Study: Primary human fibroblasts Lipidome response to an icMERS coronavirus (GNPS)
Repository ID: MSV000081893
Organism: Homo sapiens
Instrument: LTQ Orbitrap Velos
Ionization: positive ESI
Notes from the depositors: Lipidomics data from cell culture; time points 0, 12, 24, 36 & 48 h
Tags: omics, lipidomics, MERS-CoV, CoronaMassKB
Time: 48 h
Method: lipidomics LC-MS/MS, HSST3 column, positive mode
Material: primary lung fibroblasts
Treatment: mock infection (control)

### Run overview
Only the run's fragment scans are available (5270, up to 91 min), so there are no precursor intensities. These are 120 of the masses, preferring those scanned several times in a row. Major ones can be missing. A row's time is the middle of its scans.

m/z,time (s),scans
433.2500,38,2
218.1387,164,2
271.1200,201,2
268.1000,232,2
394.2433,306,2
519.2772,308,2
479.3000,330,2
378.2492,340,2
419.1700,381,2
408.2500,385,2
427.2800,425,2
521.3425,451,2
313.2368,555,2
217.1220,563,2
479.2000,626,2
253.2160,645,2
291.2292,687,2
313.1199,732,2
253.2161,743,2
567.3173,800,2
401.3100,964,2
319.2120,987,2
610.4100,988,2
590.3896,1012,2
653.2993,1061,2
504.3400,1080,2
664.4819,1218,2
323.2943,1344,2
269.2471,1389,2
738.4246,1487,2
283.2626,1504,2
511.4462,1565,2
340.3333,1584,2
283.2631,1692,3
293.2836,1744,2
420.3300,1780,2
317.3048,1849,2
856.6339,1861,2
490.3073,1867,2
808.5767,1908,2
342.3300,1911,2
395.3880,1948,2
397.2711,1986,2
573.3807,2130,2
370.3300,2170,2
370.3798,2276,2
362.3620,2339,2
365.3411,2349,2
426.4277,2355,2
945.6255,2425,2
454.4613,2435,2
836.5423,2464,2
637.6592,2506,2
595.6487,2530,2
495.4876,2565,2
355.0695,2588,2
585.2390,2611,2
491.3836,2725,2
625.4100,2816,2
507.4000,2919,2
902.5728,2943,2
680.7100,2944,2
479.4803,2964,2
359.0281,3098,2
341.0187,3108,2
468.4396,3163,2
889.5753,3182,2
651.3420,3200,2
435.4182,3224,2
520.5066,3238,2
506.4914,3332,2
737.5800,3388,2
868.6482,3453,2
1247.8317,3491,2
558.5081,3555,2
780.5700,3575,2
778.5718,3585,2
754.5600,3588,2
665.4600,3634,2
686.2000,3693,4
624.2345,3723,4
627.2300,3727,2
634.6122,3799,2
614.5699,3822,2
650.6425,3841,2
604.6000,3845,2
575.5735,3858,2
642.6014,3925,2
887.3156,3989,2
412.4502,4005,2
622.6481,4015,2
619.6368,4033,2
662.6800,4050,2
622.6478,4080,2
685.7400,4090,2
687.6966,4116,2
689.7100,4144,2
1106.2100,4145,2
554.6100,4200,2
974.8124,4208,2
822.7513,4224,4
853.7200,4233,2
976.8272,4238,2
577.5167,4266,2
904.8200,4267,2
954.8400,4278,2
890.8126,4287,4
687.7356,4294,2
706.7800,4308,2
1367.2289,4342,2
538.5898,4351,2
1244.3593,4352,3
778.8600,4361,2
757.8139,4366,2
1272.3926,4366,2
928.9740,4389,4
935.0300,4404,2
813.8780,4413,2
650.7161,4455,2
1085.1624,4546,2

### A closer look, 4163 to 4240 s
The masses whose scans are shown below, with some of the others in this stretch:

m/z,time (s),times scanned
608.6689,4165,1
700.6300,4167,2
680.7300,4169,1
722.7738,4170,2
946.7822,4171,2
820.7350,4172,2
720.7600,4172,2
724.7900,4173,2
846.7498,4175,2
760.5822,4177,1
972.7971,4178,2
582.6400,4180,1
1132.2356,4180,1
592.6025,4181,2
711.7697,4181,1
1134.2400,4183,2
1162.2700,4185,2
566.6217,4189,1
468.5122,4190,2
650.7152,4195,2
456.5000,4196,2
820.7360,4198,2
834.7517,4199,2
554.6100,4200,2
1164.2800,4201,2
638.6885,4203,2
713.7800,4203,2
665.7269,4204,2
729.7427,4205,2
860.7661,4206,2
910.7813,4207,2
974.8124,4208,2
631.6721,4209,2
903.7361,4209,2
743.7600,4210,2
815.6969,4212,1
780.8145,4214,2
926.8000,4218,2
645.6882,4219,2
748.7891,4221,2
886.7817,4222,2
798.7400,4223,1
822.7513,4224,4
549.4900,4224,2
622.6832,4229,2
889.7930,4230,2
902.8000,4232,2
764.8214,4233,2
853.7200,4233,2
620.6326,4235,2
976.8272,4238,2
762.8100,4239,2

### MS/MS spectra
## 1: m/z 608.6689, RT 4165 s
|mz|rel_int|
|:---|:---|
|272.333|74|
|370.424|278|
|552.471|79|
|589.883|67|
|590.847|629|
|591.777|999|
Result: Reads as inorganic or metal-containing ion. A better scan would help confirm this.

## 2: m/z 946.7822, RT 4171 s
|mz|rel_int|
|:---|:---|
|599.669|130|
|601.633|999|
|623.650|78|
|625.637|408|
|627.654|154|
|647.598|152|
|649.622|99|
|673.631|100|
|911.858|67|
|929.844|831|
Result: Best ion formula, uncertain: C61H104NO6+.

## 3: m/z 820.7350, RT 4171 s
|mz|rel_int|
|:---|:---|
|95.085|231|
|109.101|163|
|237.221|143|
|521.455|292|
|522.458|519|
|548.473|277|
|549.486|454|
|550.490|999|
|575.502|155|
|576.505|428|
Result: [M+NH4]+ of TG 48:2, C51H94O6 (rule-based lipid annotation). Sum composition; the individual chains are not resolved.
Fragment ions: 575.502 = C37H67O4+; 549.486 = C35H65O4+; 521.455 = C33H61O4+; 237.221 = C16H29O+; 109.101 = C8H13+; 95.085 = C7H11+

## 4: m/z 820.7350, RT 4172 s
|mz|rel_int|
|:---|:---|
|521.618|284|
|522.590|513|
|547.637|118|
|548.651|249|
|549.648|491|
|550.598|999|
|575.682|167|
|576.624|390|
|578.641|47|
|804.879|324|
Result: Best ion formula, uncertain: C51H98NO6+.

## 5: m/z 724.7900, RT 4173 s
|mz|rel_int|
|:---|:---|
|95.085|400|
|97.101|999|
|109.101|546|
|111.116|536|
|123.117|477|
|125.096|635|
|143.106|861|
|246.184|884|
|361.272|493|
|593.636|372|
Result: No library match. Formula: undetermined. By mass alone: 123.117 C9H15+, 111.116 C8H15+, 109.101 C8H13+, 97.101 C7H13+, 95.085 C7H11+.

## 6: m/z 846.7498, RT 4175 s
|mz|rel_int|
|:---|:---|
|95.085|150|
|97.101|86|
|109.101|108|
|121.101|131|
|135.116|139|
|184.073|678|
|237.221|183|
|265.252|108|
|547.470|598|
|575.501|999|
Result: triacylglycerol; TG 50:3; C53H96O6; [M+NH4]+.
Fragment ions: 575.501 = C37H67O4+; 547.470 = C35H63O4+; 265.252 = C18H33O+; 237.221 = C16H29O+; 135.116 = C10H15+; 121.101 = C9H13+; 109.101 = C8H13+; 97.101 = C7H13+; 95.085 = C7H11+

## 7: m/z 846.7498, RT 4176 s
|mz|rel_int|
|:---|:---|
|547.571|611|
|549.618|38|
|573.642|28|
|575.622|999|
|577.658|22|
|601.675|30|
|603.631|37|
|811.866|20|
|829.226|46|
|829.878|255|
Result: Best ion formula, uncertain: C53H100NO6+. A better scan would help confirm this.

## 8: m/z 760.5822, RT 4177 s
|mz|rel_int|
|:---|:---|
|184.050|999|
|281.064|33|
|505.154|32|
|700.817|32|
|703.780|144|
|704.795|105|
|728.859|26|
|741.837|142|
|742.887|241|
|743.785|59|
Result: Best ion formula, uncertain: C42H83NO8P+. Likely class: Glycerophospholipids.

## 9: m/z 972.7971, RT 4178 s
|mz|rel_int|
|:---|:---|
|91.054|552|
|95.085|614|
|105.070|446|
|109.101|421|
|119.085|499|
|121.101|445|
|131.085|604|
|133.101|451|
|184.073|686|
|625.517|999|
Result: Level 3: TG 60:10 | C63H102O6 | [M+NH4]+.
Fragment ions: 625.517 = C41H69O4+; 133.101 = C10H13+; 131.085 = C10H11+; 121.101 = C9H13+; 119.085 = C9H11+; 109.101 = C8H13+; 105.070 = C8H9+; 95.085 = C7H11+; 91.054 = C7H7+

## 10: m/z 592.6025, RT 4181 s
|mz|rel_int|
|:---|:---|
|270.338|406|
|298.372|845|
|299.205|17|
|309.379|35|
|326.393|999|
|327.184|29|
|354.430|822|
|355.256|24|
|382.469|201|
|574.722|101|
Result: Best ion formula, uncertain: C39H78NO2+. A better scan would help confirm this.

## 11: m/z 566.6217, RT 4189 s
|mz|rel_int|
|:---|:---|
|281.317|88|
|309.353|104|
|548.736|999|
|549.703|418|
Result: The ion is C38H80NO+. A better scan would help confirm this.

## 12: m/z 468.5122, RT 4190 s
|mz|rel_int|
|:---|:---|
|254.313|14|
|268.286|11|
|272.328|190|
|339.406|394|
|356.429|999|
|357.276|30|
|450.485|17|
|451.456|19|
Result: The ion is C31H66NO+. A better scan would help confirm this. Much of the strong signal is not assigned to this ion.

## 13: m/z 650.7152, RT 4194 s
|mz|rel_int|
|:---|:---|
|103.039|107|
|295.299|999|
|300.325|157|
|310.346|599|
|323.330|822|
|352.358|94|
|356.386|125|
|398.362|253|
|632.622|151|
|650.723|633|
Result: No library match. Formula candidates: C44H92NO+, score 0.29. By mass alone: 103.039 C4H7O3+.

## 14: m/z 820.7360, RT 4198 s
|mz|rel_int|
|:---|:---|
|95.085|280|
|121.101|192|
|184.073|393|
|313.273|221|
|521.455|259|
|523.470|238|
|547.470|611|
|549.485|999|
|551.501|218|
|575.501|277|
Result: [M+NH4]+ of TG 48:2, C51H94O6 (rule-based lipid annotation). Sum composition; the individual chains are not resolved.
Fragment ions: 575.501 = C37H67O4+; 551.501 = C35H67O4+; 549.485 = C35H65O4+; 547.470 = C35H63O4+; 523.470 = C33H63O4+; 521.455 = C33H61O4+; 313.273 = C19H37O3+; 121.101 = C9H13+; 95.085 = C7H11+

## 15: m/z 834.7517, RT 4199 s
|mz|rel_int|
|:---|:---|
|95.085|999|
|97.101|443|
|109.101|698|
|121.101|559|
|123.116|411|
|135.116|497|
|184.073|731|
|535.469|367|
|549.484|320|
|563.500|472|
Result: triacylglycerol; TG 49:2; C52H96O6; [M+NH4]+. Only the total of carbons and double bonds is known.
Fragment ions: 563.500 = C36H67O4+; 549.484 = C35H65O4+; 535.469 = C34H63O4+; 135.116 = C10H15+; 123.116 = C9H15+; 121.101 = C9H13+; 109.101 = C8H13+; 97.101 = C7H13+; 95.085 = C7H11+

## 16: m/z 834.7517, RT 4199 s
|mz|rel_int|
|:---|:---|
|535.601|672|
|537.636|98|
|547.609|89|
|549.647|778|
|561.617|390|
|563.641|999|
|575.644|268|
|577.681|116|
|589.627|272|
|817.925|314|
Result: Best ion formula, uncertain: C52H100NO6+.

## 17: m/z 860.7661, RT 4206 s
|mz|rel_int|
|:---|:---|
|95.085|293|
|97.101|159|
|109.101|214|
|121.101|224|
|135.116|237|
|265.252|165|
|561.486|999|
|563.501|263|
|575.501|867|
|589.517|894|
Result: [M+NH4]+ of TG 51:3, C54H98O6 (rule-based lipid annotation).
Fragment ions: 589.517 = C38H69O4+; 575.501 = C37H67O4+; 563.501 = C36H67O4+; 561.486 = C36H65O4+; 265.252 = C18H33O+; 135.116 = C10H15+; 121.101 = C9H13+; 109.101 = C8H13+; 97.101 = C7H13+; 95.085 = C7H11+

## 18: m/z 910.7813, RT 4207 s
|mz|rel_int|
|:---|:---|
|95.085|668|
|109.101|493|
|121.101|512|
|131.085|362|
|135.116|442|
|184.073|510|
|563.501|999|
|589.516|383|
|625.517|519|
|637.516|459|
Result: Level 3: TG 55:6 | C58H100O6 | [M+NH4]+. Only the total of carbons and double bonds is known.
Fragment ions: 637.516 = C42H69O4+; 625.517 = C41H69O4+; 589.516 = C38H69O4+; 563.501 = C36H67O4+; 135.116 = C10H15+; 131.085 = C10H11+; 121.101 = C9H13+; 109.101 = C8H13+; 95.085 = C7H11+

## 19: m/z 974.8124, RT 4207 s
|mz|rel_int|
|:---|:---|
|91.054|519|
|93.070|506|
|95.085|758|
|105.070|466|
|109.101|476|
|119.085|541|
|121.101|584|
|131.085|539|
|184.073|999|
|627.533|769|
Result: triacylglycerol; TG 60:9; C63H104O6; [M+NH4]+.
Fragment ions: 627.533 = C41H71O4+; 131.085 = C10H11+; 121.101 = C9H13+; 119.085 = C9H11+; 109.101 = C8H13+; 105.070 = C8H9+; 95.085 = C7H11+; 93.070 = C7H9+; 91.054 = C7H7+

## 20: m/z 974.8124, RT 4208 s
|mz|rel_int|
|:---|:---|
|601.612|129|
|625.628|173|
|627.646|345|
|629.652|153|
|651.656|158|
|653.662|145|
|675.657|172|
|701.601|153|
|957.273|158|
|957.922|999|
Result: Best ion formula, uncertain: C63H108NO6+.

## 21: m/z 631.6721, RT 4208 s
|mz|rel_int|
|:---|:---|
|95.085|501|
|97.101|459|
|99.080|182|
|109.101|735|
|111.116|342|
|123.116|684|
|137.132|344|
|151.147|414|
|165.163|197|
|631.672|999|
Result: Best ion formula, uncertain: C44H87O+.
Fragment ions: 631.672 = C44H87O+ precursor; 165.163 = C12H21+; 151.147 = C11H19+; 137.132 = C10H17+; 123.116 = C9H15+; 111.116 = C8H15+; 109.101 = C8H13+; 99.080 = C6H11O+; 97.101 = C7H13+; 95.085 = C7H11+

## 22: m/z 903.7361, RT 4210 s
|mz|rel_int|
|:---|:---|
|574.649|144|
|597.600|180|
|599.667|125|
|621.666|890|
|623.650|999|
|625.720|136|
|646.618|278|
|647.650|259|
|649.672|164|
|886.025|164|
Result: Best ion formula, uncertain: C57H100NaO6+. A better scan would help confirm this.

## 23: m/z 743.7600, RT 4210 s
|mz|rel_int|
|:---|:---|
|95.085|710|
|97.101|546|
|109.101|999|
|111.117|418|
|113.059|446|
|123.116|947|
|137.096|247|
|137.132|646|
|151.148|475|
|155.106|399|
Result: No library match. Formula candidates: C51H99O2+, score 0.77. The first would be C51H98O2 as [M+H]+. Under C51H99O2+: fragments: 155.106 C9H15O2+, 151.148 C11H19+, 137.132 C10H17+, 137.096 C9H13O+, 123.116 C9H15+, 113.059 C6H9O2+, 111.117 C8H15+, 109.101 C8H13+, 97.101 C7H13+, 95.085 C7H11+.

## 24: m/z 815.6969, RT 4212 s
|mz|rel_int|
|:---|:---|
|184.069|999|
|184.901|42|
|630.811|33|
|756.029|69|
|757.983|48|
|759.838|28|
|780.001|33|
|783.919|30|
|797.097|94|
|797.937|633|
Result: Best ion formula, uncertain: C47H96N2O6P+.

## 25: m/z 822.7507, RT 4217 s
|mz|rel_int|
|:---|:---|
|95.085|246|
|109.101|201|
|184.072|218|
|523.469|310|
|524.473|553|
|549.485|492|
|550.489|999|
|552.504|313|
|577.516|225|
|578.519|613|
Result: [M+NH4]+ of TG 48:1, C51H96O6 (rule-based lipid annotation). Only the total of carbons and double bonds is known.
Fragment ions: 577.516 = C37H69O4+; 549.485 = C35H65O4+; 523.469 = C33H63O4+; 109.101 = C8H13+; 95.085 = C7H11+

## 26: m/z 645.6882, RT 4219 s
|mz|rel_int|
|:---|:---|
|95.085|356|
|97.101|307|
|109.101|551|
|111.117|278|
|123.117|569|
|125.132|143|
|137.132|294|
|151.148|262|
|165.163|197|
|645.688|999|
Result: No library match. Formula candidates: C45H89O+, score 0.51. The first would be C45H88O as [M+H]+. Under C45H89O+: peaks explained: 165.163 C12H21+, 151.148 C11H19+, 137.132 C10H17+, 125.132 C9H17+, 123.117 C9H15+, 111.117 C8H15+, 109.101 C8H13+, 97.101 C7H13+, 95.085 C7H11+.

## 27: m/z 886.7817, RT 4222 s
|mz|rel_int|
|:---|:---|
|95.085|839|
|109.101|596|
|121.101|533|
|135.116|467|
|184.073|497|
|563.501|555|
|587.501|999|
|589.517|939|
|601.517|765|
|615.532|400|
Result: triacylglycerol; TG 53:4; C56H100O6; [M+NH4]+.
Fragment ions: 615.532 = C40H71O4+; 601.517 = C39H69O4+; 589.517 = C38H69O4+; 587.501 = C38H67O4+; 563.501 = C36H67O4+; 135.116 = C10H15+; 121.101 = C9H13+; 109.101 = C8H13+; 95.085 = C7H11+

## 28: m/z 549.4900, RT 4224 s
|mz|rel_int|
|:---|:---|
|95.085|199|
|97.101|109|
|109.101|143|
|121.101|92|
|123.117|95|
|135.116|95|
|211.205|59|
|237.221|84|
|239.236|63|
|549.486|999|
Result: Likely formula C35H66O5 ([M+H-H2O]+, ion C35H65O4+). Likely class: Glycerolipids.
Fragment ions: 549.486 = C35H65O4+ precursor; 239.236 = C16H31O+; 237.221 = C16H29O+; 211.205 = C14H27O+; 135.116 = C10H15+; 123.117 = C9H15+; 121.101 = C9H13+; 109.101 = C8H13+; 97.101 = C7H13+; 95.085 = C7H11+

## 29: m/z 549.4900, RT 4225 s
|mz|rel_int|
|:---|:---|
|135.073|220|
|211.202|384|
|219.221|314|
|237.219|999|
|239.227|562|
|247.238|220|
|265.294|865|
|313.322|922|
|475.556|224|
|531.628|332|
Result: The ion is C35H65O4+. A better scan would help confirm this.

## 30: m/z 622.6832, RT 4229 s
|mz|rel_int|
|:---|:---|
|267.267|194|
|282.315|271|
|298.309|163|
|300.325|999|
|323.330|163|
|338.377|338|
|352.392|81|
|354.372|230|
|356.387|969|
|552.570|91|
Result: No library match. Formula candidates: C42H88NO+, score 0.61. Under C42H88NO+: fragment formulas: 356.387 C23H50NO+, 354.372 C23H48NO+, 352.392 C24H50N+, 338.377 C23H48N+, 323.330 C22H43O+, 300.325 C19H42NO+, 298.309 C19H40NO+, 282.315 C19H40N+, 267.267 C18H35O+.

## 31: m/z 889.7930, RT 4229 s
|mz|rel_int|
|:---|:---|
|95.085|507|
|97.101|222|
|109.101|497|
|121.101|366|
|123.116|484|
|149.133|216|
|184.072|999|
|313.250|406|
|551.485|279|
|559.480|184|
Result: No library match. Formula: undetermined. By mass alone: 149.133 C11H17+, 123.116 C9H15+, 121.101 C9H13+, 109.101 C8H13+, 97.101 C7H13+, 95.085 C7H11+.

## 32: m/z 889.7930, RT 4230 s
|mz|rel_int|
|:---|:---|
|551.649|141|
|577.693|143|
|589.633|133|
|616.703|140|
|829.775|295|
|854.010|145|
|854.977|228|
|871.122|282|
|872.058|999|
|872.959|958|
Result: Best ion formula, uncertain: C55H105N2O6+. This ion alone may not settle the call.

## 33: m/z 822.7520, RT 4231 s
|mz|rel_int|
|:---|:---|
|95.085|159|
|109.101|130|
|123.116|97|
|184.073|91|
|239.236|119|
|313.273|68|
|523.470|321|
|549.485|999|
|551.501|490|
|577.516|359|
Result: Level 3: TG 48:1 | C51H96O6 | [M+NH4]+. Only the total of carbons and double bonds is known.
Fragment ions: 577.516 = C37H69O4+; 551.501 = C35H67O4+; 549.485 = C35H65O4+; 523.470 = C33H63O4+; 313.273 = C19H37O3+; 239.236 = C16H31O+; 123.116 = C9H15+; 109.101 = C8H13+; 95.085 = C7H11+

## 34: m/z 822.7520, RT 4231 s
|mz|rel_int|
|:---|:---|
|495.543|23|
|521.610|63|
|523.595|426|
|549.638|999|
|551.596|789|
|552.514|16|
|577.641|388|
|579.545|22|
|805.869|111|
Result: Best ion formula, uncertain: C51H100NO6+. A better scan would help confirm this.

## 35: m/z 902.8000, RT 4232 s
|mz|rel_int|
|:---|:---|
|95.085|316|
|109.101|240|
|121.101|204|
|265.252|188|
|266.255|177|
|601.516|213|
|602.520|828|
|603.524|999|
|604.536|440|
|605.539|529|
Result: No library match. Formula: undetermined. By mass alone: 121.101 C9H13+, 109.101 C8H13+, 95.085 C7H11+.

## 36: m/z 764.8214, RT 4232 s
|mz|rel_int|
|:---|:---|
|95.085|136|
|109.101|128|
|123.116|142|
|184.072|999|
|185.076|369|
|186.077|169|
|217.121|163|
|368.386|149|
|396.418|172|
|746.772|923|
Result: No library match. Formula: undetermined. By mass alone: 123.116 C9H15+, 109.101 C8H13+, 95.085 C7H11+.

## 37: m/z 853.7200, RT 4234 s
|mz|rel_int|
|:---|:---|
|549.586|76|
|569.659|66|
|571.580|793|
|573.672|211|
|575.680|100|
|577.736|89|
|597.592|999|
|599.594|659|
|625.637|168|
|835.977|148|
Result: Likely formula C53H98O6 ([M+Na]+, ion C53H98NaO6+). Likely class: Glycerolipids. A better scan would help confirm this.
Fragment ions: 599.594 = C38H79O4+

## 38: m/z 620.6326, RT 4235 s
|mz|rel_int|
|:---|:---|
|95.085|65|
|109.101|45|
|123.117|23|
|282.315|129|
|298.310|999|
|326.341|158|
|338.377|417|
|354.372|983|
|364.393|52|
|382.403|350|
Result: The ion is C41H82NO2+.
Fragment ions: 382.403 = C25H52NO+; 364.393 = C25H50N+; 354.372 = C23H48NO+; 338.377 = C23H48N+; 326.341 = C21H44NO+; 298.310 = C19H40NO+; 282.315 = C19H40N+; 109.101 = C8H13+; 95.085 = C7H11+

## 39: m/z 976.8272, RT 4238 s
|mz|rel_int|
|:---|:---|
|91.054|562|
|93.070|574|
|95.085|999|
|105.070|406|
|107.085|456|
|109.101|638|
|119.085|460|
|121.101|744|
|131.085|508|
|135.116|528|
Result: Best ion formula, uncertain: C63H110NO6+.
Fragment ions: 135.116 = C10H15+; 131.085 = C10H11+; 121.101 = C9H13+; 119.085 = C9H11+; 109.101 = C8H13+; 107.085 = C8H11+; 105.070 = C8H9+; 95.085 = C7H11+; 93.070 = C7H9+; 91.054 = C7H7+

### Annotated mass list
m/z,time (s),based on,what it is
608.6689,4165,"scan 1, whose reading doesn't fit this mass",no label
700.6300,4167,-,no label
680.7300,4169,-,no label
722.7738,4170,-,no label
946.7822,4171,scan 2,tentatively C61H104NO6+
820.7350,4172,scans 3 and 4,"TG 48:2, C51H94O6 [M+NH4]+"
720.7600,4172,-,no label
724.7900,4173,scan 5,no label
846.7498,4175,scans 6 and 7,"TG 50:3, C53H96O6 [M+NH4]+"
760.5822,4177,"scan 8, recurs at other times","tentatively C42H83NO8P+ (perhaps background, or a peak's tail)"
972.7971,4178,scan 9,"TG 60:10, C63H102O6 [M+NH4]+"
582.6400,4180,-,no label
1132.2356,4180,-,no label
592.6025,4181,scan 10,tentatively C39H78NO2+
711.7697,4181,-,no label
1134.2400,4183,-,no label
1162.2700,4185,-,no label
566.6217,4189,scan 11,probably C38H80NO+
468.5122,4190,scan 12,probably C31H66NO+ (the spectrum may be mixed)
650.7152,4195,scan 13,no label
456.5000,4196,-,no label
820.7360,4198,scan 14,"TG 48:2, C51H94O6 [M+NH4]+"
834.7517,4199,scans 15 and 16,"TG 49:2, C52H96O6 [M+NH4]+"
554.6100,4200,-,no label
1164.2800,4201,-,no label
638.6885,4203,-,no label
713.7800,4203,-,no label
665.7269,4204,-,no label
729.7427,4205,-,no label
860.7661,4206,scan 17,"TG 51:3, C54H98O6 [M+NH4]+"
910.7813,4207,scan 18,"TG 55:6, C58H100O6 [M+NH4]+"
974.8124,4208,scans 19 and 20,"TG 60:9, C63H104O6 [M+NH4]+"
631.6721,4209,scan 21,tentatively C44H87O+
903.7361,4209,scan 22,tentatively C57H100NaO6+
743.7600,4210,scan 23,no label
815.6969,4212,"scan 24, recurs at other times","tentatively C47H96N2O6P+ (perhaps background, or a peak's tail)"
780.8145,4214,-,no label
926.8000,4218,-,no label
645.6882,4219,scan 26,no label
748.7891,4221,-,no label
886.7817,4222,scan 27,"TG 53:4, C56H100O6 [M+NH4]+"
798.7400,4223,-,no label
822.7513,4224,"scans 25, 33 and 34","TG 48:1, C51H96O6 [M+NH4]+"
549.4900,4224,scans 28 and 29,probably C35H66O5 [M+H-H2O]+
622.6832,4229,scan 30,no label
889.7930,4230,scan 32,tentatively C55H105N2O6+
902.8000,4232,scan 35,no label
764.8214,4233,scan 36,no label
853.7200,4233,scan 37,probably C53H98O6 [M+Na]+
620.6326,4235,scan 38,C41H82NO2+
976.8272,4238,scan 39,tentatively C63H110NO6+
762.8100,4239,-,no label